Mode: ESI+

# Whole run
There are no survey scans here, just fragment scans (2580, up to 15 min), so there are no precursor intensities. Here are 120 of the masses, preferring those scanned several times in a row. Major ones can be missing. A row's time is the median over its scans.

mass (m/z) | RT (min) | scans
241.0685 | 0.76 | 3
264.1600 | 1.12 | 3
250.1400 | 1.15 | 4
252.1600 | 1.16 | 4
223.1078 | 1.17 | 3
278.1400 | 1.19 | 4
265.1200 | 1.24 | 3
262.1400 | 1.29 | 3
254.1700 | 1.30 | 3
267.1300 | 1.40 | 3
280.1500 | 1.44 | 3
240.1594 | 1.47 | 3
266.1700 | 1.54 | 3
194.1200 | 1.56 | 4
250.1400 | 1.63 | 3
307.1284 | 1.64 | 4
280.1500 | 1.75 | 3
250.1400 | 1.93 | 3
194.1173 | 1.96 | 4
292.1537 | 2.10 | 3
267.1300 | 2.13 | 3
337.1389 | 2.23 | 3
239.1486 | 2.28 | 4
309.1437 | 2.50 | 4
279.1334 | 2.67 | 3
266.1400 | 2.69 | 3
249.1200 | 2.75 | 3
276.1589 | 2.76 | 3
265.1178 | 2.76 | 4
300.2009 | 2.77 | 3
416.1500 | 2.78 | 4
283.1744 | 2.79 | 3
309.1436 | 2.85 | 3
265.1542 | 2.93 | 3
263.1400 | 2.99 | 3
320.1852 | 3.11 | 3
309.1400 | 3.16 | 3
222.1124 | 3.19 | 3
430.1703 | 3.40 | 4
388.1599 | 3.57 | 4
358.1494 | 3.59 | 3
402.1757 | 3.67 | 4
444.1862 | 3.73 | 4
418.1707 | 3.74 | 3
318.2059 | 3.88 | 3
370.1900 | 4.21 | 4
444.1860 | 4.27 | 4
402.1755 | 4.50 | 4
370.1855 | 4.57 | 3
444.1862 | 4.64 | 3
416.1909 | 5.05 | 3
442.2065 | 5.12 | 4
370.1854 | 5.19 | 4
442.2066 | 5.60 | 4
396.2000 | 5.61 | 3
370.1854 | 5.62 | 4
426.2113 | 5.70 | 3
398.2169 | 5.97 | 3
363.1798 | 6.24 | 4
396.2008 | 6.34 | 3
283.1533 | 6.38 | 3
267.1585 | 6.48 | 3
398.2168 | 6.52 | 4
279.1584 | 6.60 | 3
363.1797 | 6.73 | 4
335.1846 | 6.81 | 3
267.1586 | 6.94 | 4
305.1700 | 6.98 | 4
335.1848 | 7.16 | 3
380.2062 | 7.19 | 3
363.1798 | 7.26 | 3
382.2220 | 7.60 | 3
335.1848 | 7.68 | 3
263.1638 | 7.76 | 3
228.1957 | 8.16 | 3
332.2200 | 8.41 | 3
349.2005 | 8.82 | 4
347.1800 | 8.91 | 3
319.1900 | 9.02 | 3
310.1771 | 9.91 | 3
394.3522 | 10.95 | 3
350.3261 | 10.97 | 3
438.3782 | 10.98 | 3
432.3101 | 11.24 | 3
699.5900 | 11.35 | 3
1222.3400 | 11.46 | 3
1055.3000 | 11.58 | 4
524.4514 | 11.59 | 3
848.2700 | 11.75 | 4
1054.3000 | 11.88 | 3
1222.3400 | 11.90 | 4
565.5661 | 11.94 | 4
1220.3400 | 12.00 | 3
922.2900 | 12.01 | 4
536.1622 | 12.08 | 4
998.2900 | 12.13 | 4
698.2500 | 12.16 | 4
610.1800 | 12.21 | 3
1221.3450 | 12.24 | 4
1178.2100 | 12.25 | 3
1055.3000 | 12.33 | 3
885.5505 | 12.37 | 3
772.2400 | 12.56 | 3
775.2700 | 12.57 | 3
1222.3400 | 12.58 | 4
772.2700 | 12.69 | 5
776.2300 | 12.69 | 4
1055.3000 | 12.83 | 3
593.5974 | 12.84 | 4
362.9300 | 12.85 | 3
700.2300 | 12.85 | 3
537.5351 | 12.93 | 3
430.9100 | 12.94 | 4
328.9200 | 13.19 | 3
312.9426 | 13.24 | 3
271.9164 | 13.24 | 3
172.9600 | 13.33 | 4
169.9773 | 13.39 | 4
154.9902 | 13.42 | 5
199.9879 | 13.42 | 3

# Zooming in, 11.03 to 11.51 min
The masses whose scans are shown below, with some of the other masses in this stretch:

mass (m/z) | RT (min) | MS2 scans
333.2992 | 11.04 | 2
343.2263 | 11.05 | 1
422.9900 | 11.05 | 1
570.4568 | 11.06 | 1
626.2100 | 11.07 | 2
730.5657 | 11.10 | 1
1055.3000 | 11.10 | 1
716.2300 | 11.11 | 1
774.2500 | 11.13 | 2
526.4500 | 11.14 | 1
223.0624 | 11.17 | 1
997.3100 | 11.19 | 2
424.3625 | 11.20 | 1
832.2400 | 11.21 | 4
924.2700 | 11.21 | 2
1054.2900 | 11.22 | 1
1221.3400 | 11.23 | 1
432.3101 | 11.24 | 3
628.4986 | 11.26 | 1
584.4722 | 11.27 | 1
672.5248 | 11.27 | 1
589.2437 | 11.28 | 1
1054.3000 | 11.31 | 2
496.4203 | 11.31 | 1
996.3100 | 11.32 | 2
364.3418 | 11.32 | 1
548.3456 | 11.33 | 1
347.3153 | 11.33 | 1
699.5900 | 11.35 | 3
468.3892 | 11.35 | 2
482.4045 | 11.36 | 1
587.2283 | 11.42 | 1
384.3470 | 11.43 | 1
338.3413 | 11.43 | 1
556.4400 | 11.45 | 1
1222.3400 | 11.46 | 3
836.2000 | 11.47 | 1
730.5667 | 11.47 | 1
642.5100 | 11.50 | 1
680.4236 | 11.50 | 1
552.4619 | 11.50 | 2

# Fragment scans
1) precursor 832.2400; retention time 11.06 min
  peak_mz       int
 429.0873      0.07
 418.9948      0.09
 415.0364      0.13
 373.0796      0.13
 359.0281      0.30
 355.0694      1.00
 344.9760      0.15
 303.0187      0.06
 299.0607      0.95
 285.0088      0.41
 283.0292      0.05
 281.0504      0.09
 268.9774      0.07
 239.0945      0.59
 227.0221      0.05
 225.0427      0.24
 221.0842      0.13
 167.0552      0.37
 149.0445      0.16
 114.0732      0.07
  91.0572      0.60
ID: Likely siloxane background ion. Estimated probability 0.95.

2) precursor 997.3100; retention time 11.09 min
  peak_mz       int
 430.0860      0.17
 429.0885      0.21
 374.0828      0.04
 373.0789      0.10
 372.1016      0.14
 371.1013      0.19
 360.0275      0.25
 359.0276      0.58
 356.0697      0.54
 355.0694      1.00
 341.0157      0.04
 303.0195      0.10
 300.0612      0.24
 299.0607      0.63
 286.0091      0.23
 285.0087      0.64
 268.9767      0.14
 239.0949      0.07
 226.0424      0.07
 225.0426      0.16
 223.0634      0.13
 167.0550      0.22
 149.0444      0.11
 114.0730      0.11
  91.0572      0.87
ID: Likely siloxane background ion. Estimated probability 0.95.

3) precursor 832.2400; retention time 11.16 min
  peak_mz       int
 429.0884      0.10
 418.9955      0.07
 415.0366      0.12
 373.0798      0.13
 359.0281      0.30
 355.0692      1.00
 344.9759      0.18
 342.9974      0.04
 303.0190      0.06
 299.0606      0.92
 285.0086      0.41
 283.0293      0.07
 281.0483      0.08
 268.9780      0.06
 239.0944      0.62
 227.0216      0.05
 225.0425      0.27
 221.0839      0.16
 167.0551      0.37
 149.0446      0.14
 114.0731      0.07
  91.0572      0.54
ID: Likely siloxane background ion. Estimated probability 0.95.

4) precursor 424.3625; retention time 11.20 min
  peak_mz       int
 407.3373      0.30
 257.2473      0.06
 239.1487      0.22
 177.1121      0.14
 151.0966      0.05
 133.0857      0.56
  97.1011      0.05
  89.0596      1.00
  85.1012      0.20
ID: Likely Laureth-5, CCCCCCCCCCCCOCCOCCOCCOCCOCCO or a close isomer (C22H46O6, [M+NH4]+). Estimated probability 0.82. Class: Organooxygen compounds.
Assigned peaks: 85.1012 = C6H13+ | 97.1011 = C7H13+ | 151.0966 = C6H15O4+ | 239.1487 = C10H23O6+ | 407.3373 = C22H47O6+ (NH3 lost)

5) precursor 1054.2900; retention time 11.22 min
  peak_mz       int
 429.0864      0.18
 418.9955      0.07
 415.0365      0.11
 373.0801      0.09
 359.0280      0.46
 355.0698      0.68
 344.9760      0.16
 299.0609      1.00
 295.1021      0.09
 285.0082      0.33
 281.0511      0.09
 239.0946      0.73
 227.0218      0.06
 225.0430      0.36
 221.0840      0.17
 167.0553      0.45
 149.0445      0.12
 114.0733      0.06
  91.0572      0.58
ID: Likely siloxane background ion. Estimated probability 0.95.

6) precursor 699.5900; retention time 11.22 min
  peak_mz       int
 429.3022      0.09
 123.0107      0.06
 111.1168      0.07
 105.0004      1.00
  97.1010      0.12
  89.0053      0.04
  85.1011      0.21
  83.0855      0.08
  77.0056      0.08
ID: Ion formula probably C42H83O5S+. Estimated probability 0.58.
Possible structures for C42H82O5S [M+H]+ (probability): octadecyl 3-(3-octadecoxy-3-oxopropyl)sulfinylpropanoate, CCCCCCCCCCCCCCCCCCOC(=O)CCS(=O)CCC(=O)OCCCCCCCCCCCCCCCCCC (0.23) | CC(C)CCCCCCCCCCCCCCCOC(=O)CC[S+]([O-])CCC(=O)OCCCCCCCCCCCCCCCC(C)C (in silico) (0.03) | something else (0.74)
Assigned peaks: 77.0056 = C2H5OS+ | 83.0855 = C6H11+ | 85.1011 = C6H13+ | 89.0053 = C3H5OS+ | 97.1010 = C7H13+ | 105.0004 = C3H5O2S+ | 111.1168 = C8H15+ | 123.0107 = C3H7O3S+ | 429.3022 = C24H45O4S+

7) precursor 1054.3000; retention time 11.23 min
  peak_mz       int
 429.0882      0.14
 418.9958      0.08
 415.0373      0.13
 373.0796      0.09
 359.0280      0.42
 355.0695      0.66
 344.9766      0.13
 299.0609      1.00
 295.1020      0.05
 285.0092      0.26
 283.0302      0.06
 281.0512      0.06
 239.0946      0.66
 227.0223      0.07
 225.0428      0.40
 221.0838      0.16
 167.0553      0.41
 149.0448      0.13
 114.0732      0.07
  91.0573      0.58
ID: Likely siloxane background ion. Estimated probability 0.95.

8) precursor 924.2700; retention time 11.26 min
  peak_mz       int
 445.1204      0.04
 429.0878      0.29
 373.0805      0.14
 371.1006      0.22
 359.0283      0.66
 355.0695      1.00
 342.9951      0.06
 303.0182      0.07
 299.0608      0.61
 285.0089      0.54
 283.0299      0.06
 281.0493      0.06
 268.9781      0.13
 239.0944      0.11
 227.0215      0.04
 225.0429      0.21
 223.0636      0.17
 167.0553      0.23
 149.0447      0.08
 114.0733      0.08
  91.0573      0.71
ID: Likely siloxane background ion. Estimated probability 0.95.

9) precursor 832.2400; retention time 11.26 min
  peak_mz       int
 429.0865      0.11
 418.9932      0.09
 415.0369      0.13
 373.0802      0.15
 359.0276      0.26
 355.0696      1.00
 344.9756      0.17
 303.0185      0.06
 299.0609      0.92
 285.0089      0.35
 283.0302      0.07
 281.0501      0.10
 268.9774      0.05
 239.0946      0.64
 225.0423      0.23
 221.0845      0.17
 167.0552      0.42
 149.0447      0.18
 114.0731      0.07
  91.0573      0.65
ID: Likely siloxane background ion. Estimated probability 0.95.

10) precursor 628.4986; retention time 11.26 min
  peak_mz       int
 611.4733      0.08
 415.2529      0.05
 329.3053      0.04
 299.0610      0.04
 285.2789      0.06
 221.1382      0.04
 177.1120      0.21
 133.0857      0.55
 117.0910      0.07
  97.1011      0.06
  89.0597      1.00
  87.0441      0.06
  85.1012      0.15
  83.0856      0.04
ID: Level 3: related to the [M+NH4]+ ion of Polidocanol, CCCCCCCCCCCCOCCOCCOCCOCCOCCOCCOCCOCCOCCO, with +C2H4 (+28.0313 Da). Likely C32H66O10, observed as [M+NH4]+. Suggests C2H4 more (chain two carbons longer, or two methyls). Treat the relationship as a lead only.
Assigned peaks: 83.0856 = C6H11+ | 85.1012 = C6H13+ | 87.0441 = C4H7O2+ | 89.0597 = C4H9O2+ | 97.1011 = C7H13+ | 117.0910 = C6H13O2+ | 133.0857 = C6H13O3+ | 177.1120 = C8H17O4+ | 221.1382 = C10H21O5+ | 285.2789 = C18H37O2+ | 329.3053 = C20H41O3+ | 415.2529 = C18H39O10+ | 611.4733 = C32H67O10+ (NH3 lost)

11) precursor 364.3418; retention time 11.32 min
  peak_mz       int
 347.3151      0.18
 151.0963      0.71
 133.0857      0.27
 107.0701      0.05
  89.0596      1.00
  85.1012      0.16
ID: [M+NH4]+ of C20H42O4; a weak lead is 2-[2-(2-tetradecoxyethoxy)ethoxy]ethanol, CCCCCCCCCCCCCCOCCOCCOCCO or something close to it. Estimated probability 0.61. Class: Organooxygen compounds.
Assigned peaks: 85.1012 = C6H13+ | 107.0701 = C4H11O3+ | 151.0963 = C6H15O4+ | 347.3151 = C20H43O4+ (NH3 lost)

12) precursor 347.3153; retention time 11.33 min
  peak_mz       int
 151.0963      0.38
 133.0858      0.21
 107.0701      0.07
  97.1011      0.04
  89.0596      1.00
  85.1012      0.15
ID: Elutes with scan 11, and together they fit one molecule, C20H42O4, as [M+NH4]+ there and [M+H]+ here. So this ion is probably C20H43O4+.
Assigned peaks: 85.1012 = C6H13+ | 97.1011 = C7H13+ | 107.0701 = C4H11O3+ | 151.0963 = C6H15O4+

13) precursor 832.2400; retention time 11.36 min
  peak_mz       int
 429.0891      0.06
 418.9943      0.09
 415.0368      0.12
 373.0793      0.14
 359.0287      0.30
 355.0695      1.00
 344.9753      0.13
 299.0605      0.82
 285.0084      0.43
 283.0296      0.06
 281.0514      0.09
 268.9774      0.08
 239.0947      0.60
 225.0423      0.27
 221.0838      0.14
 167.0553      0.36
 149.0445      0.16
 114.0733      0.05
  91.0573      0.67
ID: Likely siloxane background ion. Estimated probability 0.95.

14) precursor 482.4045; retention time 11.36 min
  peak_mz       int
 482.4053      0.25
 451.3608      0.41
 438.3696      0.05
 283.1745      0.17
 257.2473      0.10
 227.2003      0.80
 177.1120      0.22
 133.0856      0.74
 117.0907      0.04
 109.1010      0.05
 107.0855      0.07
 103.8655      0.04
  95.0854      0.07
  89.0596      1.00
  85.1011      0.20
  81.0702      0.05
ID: Ion formula probably C25H56NO7+. This spectrum alone may not be enough to confirm it. Estimated probability 0.67.
Possible structures for C25H52O7 [M+NH4]+ (probability): CCCCCCCCCCCCCOCCOCCOCCOCCOCCOCCO (0.16) | CCCCCCCCCCCC(C)OCCOCCOCCOCCOCCOCCO (in silico) (0.03) | something else (0.81)
Assigned peaks: 81.0702 = C6H9+ | 85.1011 = C6H13+ | 95.0854 = C7H11+ | 107.0855 = C8H11+ | 109.1010 = C8H13+ | 117.0907 = C6H13O2+ | 227.2003 = C14H27O2+ | 257.2473 = C16H33O2+ | 283.1745 = C12H27O7+ | 451.3608 = C24H51O7+ (CH5N lost) | 482.4053 = precursor

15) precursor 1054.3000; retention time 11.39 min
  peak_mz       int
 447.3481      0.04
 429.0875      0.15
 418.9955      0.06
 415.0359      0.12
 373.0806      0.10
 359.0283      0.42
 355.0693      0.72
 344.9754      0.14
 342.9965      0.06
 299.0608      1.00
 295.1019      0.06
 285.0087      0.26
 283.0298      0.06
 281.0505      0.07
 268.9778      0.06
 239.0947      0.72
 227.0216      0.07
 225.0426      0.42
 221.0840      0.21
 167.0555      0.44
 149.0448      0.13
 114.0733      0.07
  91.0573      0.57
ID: Likely siloxane background ion. Estimated probability 0.95.

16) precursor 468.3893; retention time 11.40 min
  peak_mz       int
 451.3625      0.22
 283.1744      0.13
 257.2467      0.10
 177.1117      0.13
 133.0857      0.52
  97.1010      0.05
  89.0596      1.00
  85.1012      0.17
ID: Likely formula C24H50O7 ([M+NH4]+, ion C24H54NO7+). Estimated probability 0.81. Class: Organooxygen compounds.
Possible structures for C24H50O7 [M+NH4]+ (probability): Hexaethylene glycol monododecyl ether, CCCCCCCCCCCCOCCOCCOCCOCCOCCOCCO (0.38) | CCCCCCCCCCC(C)OCCOCCOCCOCCOCCOCCO (in silico) (0.05) | something else (0.57)
Assigned peaks: 85.1012 = C6H13+ | 97.1010 = C7H13+ | 257.2467 = C16H33O2+ | 283.1744 = C12H27O7+ | 451.3625 = C24H51O7+ (NH3 lost)

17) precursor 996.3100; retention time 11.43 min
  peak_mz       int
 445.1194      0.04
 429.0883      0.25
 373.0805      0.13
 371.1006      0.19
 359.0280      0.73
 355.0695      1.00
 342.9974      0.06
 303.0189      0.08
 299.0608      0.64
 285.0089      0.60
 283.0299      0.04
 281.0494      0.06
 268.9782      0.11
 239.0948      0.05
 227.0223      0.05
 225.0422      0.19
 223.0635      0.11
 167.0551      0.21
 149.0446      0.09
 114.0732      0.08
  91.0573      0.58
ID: Likely siloxane background ion. Estimated probability 0.95.

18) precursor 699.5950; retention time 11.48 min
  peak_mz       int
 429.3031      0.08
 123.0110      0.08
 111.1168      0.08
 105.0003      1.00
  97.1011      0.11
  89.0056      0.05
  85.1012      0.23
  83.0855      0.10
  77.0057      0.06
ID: Ion formula probably C42H83O5S+. Estimated probability 0.58.
Possible structures for C42H82O5S [M+H]+ (probability): octadecyl 3-(3-octadecoxy-3-oxopropyl)sulfinylpropanoate, CCCCCCCCCCCCCCCCCCOC(=O)CCS(=O)CCC(=O)OCCCCCCCCCCCCCCCCCC (0.23) | CC(C)CCCCCCCCCCCCCCCOC(=O)CC[S+]([O-])CCC(=O)OCCCCCCCCCCCCCCCC(C)C (in silico) (0.03) | something else (0.74)
Assigned peaks: 77.0057 = C2H5OS+ | 83.0855 = C6H11+ | 85.1012 = C6H13+ | 89.0056 = C3H5OS+ | 97.1011 = C7H13+ | 105.0003 = C3H5O2S+ | 111.1168 = C8H15+ | 123.0110 = C3H7O3S+ | 429.3031 = C24H45O4S+

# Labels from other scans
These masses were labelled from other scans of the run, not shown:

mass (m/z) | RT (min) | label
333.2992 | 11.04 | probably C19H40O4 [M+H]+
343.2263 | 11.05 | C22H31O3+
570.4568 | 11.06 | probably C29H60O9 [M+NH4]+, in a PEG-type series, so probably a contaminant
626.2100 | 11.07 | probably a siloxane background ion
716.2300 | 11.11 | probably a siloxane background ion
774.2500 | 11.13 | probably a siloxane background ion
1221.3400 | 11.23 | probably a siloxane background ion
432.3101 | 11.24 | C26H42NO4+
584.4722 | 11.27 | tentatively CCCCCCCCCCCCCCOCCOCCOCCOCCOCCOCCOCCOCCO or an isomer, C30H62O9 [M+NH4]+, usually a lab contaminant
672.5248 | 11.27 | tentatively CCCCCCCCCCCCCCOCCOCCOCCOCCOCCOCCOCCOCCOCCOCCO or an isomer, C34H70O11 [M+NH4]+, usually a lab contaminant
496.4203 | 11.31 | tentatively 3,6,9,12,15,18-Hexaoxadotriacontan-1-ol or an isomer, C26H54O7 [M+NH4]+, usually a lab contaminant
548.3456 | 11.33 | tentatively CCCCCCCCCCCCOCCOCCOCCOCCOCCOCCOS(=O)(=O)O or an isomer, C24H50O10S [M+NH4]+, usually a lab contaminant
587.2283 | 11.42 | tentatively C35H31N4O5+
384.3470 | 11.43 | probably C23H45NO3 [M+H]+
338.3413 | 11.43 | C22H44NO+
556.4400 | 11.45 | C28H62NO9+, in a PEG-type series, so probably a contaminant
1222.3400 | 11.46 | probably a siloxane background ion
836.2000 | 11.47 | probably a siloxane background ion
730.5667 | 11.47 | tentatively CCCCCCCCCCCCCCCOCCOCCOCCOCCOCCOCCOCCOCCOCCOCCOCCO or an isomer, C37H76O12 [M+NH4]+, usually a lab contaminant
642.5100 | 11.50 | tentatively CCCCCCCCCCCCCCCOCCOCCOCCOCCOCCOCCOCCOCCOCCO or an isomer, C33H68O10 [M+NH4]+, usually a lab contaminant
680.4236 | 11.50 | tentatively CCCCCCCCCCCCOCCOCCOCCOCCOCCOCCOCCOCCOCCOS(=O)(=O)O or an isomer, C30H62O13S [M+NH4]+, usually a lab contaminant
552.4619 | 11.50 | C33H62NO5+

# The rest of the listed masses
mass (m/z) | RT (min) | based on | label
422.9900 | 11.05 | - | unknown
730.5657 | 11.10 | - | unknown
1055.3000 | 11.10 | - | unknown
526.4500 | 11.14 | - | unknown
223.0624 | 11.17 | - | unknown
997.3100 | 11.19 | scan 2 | probably a siloxane background ion
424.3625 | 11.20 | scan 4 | likely Laureth-5 or an isomer, C22H46O6 [M+NH4]+, usually a lab contaminant
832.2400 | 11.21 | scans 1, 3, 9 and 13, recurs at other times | probably a siloxane background ion (perhaps background, or a peak's tail)
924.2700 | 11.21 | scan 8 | probably a siloxane background ion
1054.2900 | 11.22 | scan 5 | probably a siloxane background ion
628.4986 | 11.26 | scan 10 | probably C32H66O10 [M+NH4]+, in a PEG-type series, so probably a contaminant
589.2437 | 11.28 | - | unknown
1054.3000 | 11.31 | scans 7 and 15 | probably a siloxane background ion
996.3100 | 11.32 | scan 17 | probably a siloxane background ion
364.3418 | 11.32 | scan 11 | tentatively 2-[2-(2-tetradecoxyethoxy)ethoxy]ethanol or an isomer, C20H42O4 [M+NH4]+, usually a lab contaminant
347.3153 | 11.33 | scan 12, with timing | probably [M+H]+ of the molecule that gives 364.3418 (tentatively 2-[2-(2-tetradecoxyethoxy)ethoxy]ethanol or an isomer), usually a lab contaminant
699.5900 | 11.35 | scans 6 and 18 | tentatively C42H83O5S+
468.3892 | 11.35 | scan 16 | probably C24H50O7 [M+NH4]+, in a PEG-type series, so probably a contaminant
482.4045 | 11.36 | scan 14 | tentatively C25H56NO7+, in a PEG-type series, so probably a contaminant

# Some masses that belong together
- At 11.32 min, 2 masses probably come from one molecule, tentatively 2-[2-(2-tetradecoxyethoxy)ethoxy]ethanol or an isomer (C20H42O4), usually a lab contaminant: 364.3418 [M+NH4]+ and 347.3153 [M+H]+.